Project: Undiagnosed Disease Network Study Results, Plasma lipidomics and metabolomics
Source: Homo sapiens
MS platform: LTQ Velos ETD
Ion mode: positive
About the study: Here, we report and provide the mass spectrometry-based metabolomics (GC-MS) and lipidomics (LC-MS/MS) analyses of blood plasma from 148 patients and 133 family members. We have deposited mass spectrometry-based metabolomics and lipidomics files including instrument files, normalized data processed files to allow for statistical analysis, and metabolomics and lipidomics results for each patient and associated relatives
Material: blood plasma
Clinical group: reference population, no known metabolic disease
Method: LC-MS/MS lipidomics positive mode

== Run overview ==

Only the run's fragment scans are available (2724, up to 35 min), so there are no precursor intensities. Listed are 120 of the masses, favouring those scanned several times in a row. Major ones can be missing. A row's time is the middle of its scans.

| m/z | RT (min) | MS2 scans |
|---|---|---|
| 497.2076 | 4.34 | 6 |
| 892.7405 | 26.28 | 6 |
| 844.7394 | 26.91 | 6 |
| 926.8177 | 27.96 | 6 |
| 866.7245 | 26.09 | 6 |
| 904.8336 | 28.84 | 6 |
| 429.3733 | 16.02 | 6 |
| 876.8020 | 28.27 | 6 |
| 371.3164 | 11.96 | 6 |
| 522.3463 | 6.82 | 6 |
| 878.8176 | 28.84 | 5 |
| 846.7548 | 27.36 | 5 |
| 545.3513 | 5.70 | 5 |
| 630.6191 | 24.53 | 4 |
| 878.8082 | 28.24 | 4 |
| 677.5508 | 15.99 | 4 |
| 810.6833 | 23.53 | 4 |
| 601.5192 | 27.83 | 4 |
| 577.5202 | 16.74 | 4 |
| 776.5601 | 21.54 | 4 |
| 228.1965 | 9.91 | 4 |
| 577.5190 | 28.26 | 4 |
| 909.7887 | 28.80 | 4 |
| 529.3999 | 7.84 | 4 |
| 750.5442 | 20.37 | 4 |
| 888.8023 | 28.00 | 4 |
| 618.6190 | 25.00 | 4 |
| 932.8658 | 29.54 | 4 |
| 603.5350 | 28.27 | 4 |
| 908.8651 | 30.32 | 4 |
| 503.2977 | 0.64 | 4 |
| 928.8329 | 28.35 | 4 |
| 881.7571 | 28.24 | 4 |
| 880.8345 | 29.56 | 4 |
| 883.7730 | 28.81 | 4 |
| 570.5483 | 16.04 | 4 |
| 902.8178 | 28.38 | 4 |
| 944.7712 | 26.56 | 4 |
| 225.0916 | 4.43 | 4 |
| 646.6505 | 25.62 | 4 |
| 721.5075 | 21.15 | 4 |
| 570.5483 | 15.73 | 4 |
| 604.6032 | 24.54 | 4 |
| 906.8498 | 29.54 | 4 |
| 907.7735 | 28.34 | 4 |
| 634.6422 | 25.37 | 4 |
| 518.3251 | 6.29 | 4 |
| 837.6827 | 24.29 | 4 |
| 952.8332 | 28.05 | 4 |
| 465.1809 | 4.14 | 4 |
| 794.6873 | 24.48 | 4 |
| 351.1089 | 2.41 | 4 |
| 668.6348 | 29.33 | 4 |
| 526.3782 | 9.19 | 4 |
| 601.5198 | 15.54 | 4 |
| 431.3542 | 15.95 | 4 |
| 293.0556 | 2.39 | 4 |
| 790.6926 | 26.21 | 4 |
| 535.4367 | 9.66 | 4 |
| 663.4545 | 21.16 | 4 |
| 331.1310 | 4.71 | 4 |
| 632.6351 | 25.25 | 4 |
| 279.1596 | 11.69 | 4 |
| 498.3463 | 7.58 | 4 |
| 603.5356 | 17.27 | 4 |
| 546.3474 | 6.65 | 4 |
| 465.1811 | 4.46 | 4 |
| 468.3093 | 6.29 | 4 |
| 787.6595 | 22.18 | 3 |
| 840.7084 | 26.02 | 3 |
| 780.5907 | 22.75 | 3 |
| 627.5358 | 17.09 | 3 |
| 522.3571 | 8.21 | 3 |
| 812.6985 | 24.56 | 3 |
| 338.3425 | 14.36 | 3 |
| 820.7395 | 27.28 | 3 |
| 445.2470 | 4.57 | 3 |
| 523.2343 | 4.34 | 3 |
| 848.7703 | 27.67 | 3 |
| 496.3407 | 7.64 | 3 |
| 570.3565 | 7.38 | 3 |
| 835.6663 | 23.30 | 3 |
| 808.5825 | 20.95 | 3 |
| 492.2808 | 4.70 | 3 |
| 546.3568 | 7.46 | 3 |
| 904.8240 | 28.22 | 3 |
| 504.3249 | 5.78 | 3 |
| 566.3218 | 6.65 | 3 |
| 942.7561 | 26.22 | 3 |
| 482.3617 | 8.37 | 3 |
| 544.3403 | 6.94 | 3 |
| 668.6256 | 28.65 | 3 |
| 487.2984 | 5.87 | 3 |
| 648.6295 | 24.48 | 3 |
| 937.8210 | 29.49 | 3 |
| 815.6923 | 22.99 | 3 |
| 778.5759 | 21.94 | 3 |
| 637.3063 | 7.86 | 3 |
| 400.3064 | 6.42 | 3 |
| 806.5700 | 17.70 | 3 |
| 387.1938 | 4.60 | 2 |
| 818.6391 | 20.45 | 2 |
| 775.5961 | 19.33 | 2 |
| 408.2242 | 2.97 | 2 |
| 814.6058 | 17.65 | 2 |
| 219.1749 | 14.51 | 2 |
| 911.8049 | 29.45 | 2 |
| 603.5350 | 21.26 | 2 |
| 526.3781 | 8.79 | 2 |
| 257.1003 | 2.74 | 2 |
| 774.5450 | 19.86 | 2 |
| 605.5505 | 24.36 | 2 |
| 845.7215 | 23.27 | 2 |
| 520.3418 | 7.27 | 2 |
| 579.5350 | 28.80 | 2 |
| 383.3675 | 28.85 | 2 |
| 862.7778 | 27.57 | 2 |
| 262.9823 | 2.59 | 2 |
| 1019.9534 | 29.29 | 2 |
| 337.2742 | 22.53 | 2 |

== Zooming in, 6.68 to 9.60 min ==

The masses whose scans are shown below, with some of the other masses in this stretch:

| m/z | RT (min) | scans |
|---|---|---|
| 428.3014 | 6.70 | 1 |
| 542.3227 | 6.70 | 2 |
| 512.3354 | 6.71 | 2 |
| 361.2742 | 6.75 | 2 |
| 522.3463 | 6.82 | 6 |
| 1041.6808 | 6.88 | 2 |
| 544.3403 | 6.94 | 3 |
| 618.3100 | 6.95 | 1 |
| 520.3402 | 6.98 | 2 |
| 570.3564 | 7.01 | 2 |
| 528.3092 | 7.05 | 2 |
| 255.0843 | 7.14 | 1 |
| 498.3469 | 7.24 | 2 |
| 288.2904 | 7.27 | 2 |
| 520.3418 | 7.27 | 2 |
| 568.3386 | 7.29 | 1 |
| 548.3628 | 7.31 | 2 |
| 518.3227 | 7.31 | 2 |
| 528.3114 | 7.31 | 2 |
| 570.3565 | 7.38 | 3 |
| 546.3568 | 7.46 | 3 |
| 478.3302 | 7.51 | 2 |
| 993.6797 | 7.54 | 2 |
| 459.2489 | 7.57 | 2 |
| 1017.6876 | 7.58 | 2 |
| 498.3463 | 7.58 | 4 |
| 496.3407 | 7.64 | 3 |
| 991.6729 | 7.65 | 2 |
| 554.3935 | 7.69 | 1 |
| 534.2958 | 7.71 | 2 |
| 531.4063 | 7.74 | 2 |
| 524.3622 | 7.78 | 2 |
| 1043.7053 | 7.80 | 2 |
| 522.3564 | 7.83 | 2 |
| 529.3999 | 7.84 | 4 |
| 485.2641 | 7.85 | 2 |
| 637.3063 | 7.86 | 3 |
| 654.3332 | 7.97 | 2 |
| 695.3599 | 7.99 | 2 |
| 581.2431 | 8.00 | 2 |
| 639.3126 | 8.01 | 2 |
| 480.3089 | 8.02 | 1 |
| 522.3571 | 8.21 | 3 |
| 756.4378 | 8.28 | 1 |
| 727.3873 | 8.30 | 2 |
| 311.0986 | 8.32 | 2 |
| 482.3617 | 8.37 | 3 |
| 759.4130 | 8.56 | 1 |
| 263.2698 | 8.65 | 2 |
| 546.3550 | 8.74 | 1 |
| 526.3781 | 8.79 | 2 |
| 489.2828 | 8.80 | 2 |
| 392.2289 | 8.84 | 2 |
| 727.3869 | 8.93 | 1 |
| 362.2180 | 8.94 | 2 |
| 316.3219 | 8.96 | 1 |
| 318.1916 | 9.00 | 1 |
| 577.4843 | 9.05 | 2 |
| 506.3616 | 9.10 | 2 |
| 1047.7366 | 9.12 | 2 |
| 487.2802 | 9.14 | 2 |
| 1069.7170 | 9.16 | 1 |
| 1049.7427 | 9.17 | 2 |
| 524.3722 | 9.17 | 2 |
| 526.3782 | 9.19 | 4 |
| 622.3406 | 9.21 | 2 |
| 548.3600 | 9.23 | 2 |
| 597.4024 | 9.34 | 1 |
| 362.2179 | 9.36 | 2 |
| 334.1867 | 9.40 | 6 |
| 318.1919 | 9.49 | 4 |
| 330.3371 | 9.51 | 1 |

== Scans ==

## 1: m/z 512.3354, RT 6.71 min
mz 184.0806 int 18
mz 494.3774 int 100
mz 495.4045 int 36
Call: Composition C24H51NO8P+; not identified further. This scan alone may not settle the call. Some main peaks are unassigned, so the spectrum may be mixed.

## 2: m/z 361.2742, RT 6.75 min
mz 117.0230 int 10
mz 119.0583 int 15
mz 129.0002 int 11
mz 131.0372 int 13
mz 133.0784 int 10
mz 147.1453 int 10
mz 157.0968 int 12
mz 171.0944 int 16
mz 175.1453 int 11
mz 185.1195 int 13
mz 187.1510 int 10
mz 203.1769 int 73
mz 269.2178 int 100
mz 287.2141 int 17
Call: Ion formula probably C23H37O3+. Some main peaks are unassigned, so the spectrum may be mixed.

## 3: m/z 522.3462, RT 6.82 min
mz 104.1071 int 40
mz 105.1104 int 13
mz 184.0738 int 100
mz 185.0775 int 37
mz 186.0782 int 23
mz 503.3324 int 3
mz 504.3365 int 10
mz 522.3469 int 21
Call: Tentatively the lipid LPC 18:2 (C26H50NO7P, [M+H]+). What was isolated is the M+2 isotope of that ion.

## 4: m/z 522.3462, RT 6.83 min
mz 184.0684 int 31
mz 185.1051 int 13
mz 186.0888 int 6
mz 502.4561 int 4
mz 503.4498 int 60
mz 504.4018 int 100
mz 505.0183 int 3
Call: Ion formula probably C26H51NO7P+. What was isolated is the M+2 isotope of that ion.

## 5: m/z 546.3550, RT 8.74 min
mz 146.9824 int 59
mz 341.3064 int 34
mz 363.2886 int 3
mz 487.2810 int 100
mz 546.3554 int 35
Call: Probably LPC 18:0, C26H54NO7P, as [M+Na]+.
Annotated peaks: 146.9824 C2H5NaO4P+; 341.3064 C21H41O3+; 487.2810 C23H45NaO7P+ (loss of C3H9N); 546.3554 C26H54NNaO7P+ precursor

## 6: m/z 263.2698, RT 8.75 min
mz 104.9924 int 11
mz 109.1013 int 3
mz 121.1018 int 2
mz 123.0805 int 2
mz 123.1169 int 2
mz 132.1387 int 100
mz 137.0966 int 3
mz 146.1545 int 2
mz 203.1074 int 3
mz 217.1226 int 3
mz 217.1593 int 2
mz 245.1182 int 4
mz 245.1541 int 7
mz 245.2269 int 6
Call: Ion formula probably C14H35N2O2+.
Annotated peaks: 132.1387 C7H18NO+

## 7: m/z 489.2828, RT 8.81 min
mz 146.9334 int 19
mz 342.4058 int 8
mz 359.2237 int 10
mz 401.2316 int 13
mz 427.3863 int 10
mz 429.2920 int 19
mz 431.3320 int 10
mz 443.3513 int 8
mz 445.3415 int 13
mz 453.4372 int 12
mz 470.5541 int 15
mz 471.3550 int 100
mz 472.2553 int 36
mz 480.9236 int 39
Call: Ion formula probably C26H42NaO7+. This scan alone may not settle the call. Some main peaks are unassigned, so the spectrum may be mixed.

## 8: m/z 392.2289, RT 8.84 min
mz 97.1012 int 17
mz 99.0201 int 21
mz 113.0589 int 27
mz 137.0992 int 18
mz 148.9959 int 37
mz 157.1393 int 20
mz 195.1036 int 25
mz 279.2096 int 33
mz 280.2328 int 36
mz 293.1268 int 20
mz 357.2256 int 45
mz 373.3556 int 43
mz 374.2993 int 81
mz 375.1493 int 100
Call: Ion formula probably C18H34NO8+. This scan alone may not settle the call. Some main peaks are unassigned, so the spectrum may be mixed.

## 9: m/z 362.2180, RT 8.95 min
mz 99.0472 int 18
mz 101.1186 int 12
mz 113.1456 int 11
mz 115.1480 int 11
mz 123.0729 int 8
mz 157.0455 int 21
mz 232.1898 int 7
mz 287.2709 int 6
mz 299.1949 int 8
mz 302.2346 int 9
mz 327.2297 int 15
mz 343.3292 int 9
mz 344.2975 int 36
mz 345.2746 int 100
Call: Composition C17H32NO7+; not identified further. This scan alone may not settle the call. Some main peaks are unassigned, so the spectrum may be mixed.

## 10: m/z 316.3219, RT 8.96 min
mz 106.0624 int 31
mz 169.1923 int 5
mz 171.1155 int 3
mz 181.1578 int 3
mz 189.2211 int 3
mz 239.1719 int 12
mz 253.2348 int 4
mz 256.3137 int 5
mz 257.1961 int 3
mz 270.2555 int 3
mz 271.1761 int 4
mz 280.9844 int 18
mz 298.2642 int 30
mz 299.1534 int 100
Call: Ion formula probably C19H42NO2+.

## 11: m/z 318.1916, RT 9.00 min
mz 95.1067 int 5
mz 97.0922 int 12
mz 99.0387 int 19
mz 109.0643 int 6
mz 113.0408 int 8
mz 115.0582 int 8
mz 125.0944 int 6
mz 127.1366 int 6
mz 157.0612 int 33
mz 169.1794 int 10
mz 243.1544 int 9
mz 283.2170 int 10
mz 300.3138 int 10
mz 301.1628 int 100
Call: Composition C15H28NO6+; not identified further. This scan alone may not settle the call.

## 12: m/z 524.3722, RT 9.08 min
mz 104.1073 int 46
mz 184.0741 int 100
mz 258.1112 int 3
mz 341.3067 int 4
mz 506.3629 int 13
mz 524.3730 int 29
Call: lysophosphatidylcholine; LPC 18:0; C26H54NO7P; [M+H]+. Branching and the place of the chain on the backbone are not determined.
Annotated peaks: 104.1073 C5H14NO+; 184.0741 C5H15NO4P+; 506.3629 C26H53NO6P+ (loss of H2O); 524.3730 C26H55NO7P+ precursor

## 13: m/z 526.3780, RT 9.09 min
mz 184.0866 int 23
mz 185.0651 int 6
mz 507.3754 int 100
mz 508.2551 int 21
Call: Composition C26H55NO7P+; not identified further. What was isolated is the M+2 isotope of that ion.

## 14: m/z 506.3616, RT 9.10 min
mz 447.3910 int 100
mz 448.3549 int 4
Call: Composition C26H53NO6P+; not identified further. This scan alone may not settle the call.

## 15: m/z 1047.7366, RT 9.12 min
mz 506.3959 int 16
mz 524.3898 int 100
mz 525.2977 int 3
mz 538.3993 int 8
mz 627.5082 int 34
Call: Elutes with scan 12, and the two masses fit one molecule, C26H54NO7P, as [M+H]+ there and [2M+H]+ here. That would make the ion C52H109N2O14P2+.

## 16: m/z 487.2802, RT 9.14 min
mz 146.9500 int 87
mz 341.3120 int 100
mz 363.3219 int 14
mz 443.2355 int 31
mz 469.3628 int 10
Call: Ion formula probably C23H45NaO7P+. This scan alone may not settle the call.

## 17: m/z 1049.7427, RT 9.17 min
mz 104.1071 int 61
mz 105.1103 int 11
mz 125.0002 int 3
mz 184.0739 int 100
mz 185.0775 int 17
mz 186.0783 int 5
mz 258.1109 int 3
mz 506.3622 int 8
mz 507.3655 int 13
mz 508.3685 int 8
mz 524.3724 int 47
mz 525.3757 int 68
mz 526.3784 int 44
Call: Composition C52H109N2O14P2+; not identified further. What was isolated is the M+2 isotope of that ion.

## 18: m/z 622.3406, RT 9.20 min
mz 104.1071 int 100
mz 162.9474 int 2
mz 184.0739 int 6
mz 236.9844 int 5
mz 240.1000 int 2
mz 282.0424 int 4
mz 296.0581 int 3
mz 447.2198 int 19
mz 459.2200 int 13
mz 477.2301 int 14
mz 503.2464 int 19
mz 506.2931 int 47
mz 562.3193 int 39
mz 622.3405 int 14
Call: Mass differences fit C2H4O2 to 562.3193. Fragments with one fitting formula: 104.1071 C5H14NO+. No formula scored well. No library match.

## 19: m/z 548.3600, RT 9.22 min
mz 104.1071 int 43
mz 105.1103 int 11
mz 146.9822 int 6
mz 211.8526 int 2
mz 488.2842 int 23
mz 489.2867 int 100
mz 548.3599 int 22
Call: Ion formula probably C26H54NNaO7P+. What was isolated is the M+2 isotope of that ion.

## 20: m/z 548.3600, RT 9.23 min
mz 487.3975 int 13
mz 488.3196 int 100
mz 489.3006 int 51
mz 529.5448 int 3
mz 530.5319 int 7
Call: Ion formula probably C26H54NNaO7P+. What was isolated is the M+2 isotope of that ion.

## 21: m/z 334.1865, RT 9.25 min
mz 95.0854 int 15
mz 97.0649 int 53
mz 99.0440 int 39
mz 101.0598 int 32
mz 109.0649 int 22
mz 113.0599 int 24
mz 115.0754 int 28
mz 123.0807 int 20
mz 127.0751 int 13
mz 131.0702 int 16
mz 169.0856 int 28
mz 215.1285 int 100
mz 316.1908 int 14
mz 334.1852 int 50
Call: Ion formula probably C15H28NO7+. This spectrum alone may not be enough to confirm it.
Annotated peaks: 95.0854 C7H11+; 97.0649 C6H9O+; 99.0440 C5H7O2+; 101.0598 C5H9O2+; 109.0649 C7H9O+; 113.0599 C6H9O2+; 115.0754 C6H11O2+; 123.0807 C8H11O+; 127.0751 C7H11O2+; 131.0702 C6H11O3+; 169.0856 C9H13O3+; 215.1285 C11H19O4+; 334.1852 C15H28NO7+ precursor

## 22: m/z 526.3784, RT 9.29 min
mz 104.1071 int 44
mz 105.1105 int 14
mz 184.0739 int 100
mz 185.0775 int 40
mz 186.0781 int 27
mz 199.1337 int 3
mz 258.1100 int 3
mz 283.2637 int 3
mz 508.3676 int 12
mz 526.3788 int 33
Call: Composition C26H55NO7P+; not identified further. What was isolated is the M+2 isotope of that ion.

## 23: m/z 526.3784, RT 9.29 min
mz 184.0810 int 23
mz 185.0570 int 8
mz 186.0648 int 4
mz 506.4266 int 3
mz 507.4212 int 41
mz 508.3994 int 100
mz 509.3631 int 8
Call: Ion formula probably C26H55NO7P+. What was isolated is the M+2 isotope of that ion.

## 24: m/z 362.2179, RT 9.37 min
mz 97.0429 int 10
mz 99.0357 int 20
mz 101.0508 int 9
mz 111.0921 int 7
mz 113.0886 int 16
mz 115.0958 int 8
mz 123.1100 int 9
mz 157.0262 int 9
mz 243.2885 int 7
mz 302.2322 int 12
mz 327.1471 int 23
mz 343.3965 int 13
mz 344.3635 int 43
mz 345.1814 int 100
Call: Composition C17H32NO7+; not identified further. This scan alone may not settle the call.

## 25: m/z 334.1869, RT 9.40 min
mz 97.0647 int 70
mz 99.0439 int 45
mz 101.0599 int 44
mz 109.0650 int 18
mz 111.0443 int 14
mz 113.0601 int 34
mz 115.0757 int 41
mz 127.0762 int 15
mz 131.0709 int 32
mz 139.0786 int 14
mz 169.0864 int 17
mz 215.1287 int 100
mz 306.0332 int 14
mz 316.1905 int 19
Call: Ion formula probably C15H28NO7+. This spectrum alone may not be enough to confirm it.
Annotated peaks: 97.0647 C6H9O+; 99.0439 C5H7O2+; 101.0599 C5H9O2+; 109.0650 C7H9O+; 111.0443 C6H7O2+; 113.0601 C6H9O2+; 115.0757 C6H11O2+; 127.0762 C7H11O2+; 131.0709 C6H11O3+; 169.0864 C9H13O3+; 215.1287 C11H19O4+

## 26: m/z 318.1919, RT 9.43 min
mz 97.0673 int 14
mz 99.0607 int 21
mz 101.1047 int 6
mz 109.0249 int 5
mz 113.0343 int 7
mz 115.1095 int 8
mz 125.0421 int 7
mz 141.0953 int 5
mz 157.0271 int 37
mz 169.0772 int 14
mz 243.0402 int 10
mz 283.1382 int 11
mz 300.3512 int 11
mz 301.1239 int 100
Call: Ion formula probably C15H28NO6+. This scan alone may not settle the call. Some main peaks are unassigned, so the spectrum may be mixed.

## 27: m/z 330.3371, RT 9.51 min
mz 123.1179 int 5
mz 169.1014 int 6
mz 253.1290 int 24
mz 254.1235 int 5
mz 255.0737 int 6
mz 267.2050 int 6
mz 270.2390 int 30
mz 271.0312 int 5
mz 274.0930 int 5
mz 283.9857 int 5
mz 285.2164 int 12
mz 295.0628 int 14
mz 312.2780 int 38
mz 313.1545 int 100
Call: Ion formula probably C20H44NO2+. Some main peaks are unassigned, so the spectrum may be mixed.

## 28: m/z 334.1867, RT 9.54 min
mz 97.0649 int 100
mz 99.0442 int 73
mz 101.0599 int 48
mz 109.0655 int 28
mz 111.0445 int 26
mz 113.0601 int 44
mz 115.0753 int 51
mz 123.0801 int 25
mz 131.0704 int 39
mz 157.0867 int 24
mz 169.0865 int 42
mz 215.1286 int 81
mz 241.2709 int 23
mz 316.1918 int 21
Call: Ion formula probably C15H28NO7+. This spectrum alone may not be enough to confirm it.
Annotated peaks: 97.0649 C6H9O+; 99.0442 C5H7O2+; 101.0599 C5H9O2+; 109.0655 C7H9O+; 111.0445 C6H7O2+; 113.0601 C6H9O2+; 115.0753 C6H11O2+; 123.0801 C8H11O+; 131.0704 C6H11O3+; 157.0867 C8H13O3+; 169.0865 C9H13O3+; 215.1286 C11H19O4+

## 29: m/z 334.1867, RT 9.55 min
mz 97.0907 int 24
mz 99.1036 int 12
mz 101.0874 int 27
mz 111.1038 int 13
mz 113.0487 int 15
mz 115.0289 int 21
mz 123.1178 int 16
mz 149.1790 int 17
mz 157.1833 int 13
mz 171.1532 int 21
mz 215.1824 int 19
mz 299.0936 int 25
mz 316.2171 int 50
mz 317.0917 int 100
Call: Fragments with one fitting formula: 123.1178 C9H15+. No formula scored well. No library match.

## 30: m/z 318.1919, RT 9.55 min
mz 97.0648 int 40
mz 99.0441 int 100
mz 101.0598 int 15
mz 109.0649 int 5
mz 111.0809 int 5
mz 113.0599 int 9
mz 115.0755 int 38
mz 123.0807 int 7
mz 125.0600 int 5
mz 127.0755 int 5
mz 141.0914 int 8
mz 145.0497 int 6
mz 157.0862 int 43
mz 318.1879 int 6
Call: Ion C15H28NO6+, likely [M+NH4]+ of C15H24O6; structure open.
Annotated peaks: 97.0648 C6H9O+; 99.0441 C5H7O2+; 101.0598 C5H9O2+; 109.0649 C7H9O+; 111.0809 C7H11O+; 113.0599 C6H9O2+; 115.0755 C6H11O2+; 123.0807 C8H11O+; 125.0600 C7H9O2+; 127.0755 C7H11O2+; 141.0914 C8H13O2+; 145.0497 C6H9O4+; 157.0862 C8H13O3+
Structure candidates for C15H24O6 [M+NH4]+, most likely first: CC=COC1C(C2COC(C)(C)O2)OC2OC(C)(C)OC21, p=0.11; not listed, p=0.89

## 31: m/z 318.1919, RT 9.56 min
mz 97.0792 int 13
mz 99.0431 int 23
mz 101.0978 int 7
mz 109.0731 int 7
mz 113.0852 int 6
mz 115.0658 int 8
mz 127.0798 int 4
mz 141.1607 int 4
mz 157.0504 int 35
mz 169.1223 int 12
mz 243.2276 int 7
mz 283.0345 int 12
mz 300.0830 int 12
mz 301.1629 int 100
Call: Ion formula probably C15H28NO6+. This scan alone may not settle the call.

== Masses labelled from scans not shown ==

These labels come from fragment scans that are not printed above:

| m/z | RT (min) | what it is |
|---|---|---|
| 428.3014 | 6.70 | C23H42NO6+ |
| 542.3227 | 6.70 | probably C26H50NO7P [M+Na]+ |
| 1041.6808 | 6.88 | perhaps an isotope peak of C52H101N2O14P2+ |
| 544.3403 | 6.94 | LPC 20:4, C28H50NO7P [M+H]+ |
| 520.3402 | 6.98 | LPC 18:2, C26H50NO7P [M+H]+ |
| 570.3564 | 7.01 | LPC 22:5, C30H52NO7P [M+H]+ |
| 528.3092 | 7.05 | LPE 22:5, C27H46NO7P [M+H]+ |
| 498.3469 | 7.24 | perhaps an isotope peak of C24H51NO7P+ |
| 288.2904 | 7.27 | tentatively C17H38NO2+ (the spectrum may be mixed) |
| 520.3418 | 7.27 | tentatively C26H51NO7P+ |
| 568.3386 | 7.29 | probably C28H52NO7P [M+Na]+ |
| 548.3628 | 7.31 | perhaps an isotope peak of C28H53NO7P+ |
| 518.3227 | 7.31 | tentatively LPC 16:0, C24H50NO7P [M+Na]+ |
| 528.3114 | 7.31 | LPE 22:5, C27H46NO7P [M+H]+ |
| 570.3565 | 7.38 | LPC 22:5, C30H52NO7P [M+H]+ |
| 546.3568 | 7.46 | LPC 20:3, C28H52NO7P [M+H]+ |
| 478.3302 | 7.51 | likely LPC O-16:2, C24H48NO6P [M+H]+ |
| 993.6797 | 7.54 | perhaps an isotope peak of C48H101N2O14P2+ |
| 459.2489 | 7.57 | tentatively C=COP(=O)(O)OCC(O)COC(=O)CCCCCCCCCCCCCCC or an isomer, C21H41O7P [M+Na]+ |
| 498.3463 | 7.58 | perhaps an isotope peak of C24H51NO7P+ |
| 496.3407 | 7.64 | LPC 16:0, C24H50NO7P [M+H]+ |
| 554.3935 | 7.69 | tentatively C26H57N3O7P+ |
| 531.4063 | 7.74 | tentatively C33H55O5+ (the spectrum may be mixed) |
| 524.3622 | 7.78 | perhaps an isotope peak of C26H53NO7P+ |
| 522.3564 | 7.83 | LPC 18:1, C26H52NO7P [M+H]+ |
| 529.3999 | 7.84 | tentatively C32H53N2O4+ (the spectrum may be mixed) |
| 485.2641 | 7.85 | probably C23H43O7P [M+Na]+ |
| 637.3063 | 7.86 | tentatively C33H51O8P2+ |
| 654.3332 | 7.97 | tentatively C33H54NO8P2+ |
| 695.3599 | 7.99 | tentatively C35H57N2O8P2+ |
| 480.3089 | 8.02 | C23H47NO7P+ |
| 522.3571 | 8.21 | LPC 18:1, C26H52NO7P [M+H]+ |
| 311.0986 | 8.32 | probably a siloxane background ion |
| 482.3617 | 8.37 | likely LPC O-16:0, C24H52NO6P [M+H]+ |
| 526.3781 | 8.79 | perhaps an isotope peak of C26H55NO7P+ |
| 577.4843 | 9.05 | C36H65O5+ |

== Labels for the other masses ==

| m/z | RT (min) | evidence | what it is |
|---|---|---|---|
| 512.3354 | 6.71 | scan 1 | probably C24H51NO8P+ (the spectrum may be mixed) |
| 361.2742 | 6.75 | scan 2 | tentatively C23H37O3+ (the spectrum may be mixed) |
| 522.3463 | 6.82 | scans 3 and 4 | perhaps an isotope peak of C26H51NO7P+ |
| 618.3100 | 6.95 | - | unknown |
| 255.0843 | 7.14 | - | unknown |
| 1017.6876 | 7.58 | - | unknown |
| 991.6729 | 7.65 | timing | probably [2M+H]+ of the molecule that gives 496.3407 (LPC 16:0) |
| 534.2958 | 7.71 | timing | probably [M+K]+ of the molecule that gives 496.3407 (LPC 16:0) |
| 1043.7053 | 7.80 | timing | probably [2M+H]+ of the molecule that gives 522.3564 (LPC 18:1) |
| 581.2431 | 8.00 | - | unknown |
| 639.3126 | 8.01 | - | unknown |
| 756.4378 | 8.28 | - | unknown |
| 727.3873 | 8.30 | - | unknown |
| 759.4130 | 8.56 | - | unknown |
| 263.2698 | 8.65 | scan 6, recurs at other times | tentatively C14H35N2O2+ (perhaps background, or a peak's tail) |
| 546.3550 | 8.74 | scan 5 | likely LPC 18:0, C26H54NO7P [M+Na]+ |
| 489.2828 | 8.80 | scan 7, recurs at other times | tentatively C26H42NaO7+ (the spectrum may be mixed) (perhaps background, or a peak's tail) |
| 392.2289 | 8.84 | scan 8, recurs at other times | tentatively C18H34NO8+ (the spectrum may be mixed) (perhaps background, or a peak's tail) |
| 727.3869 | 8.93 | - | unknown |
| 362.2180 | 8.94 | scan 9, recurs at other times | probably C17H32NO7+ (the spectrum may be mixed) (perhaps background, or a peak's tail) |
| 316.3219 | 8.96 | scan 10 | tentatively C19H42NO2+ |
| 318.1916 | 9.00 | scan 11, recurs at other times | probably C15H28NO6+ (perhaps background, or a peak's tail) |
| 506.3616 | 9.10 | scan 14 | probably C26H53NO6P+ |
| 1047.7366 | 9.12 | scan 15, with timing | probably [2M+H]+ of the molecule that gives 524.3722 (LPC 18:0) |
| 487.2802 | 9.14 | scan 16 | tentatively C23H45NaO7P+ |
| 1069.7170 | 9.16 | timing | probably [2M+Na]+ of the molecule that gives 524.3722 (LPC 18:0) |
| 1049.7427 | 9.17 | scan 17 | perhaps an isotope peak of C52H109N2O14P2+ |
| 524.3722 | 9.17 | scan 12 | LPC 18:0, C26H54NO7P [M+H]+ |
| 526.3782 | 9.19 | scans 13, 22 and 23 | perhaps an isotope peak of C26H55NO7P+ |
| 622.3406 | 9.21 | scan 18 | unknown |
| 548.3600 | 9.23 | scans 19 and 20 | perhaps an isotope peak of C26H54NNaO7P+ |
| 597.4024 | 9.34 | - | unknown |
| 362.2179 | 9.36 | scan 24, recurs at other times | probably C17H32NO7+ (perhaps background, or a peak's tail) |
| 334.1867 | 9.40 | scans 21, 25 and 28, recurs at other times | tentatively C15H28NO7+ (perhaps background, or a peak's tail) |
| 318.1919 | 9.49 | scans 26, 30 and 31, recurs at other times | probably C15H24O6 [M+NH4]+ (perhaps background, or a peak's tail) |
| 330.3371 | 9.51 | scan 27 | tentatively C20H44NO2+ (the spectrum may be mixed) |

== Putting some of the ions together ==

- At 7.64 min, 3 masses probably come from one molecule, LPC 16:0 (C24H50NO7P): 496.3407 [M+H]+, 534.2958 [M+K]+ and 991.6729 [2M+H]+.
- At 7.83 min, 2 masses probably come from one molecule, LPC 18:1 (C26H52NO7P): 522.3564 [M+H]+ and 1043.7053 [2M+H]+.
- At 9.17 min, 3 masses probably come from one molecule, LPC 18:0 (C26H54NO7P): 524.3722 [M+H]+, 1047.7366 [2M+H]+ and 1069.7170 [2M+Na]+.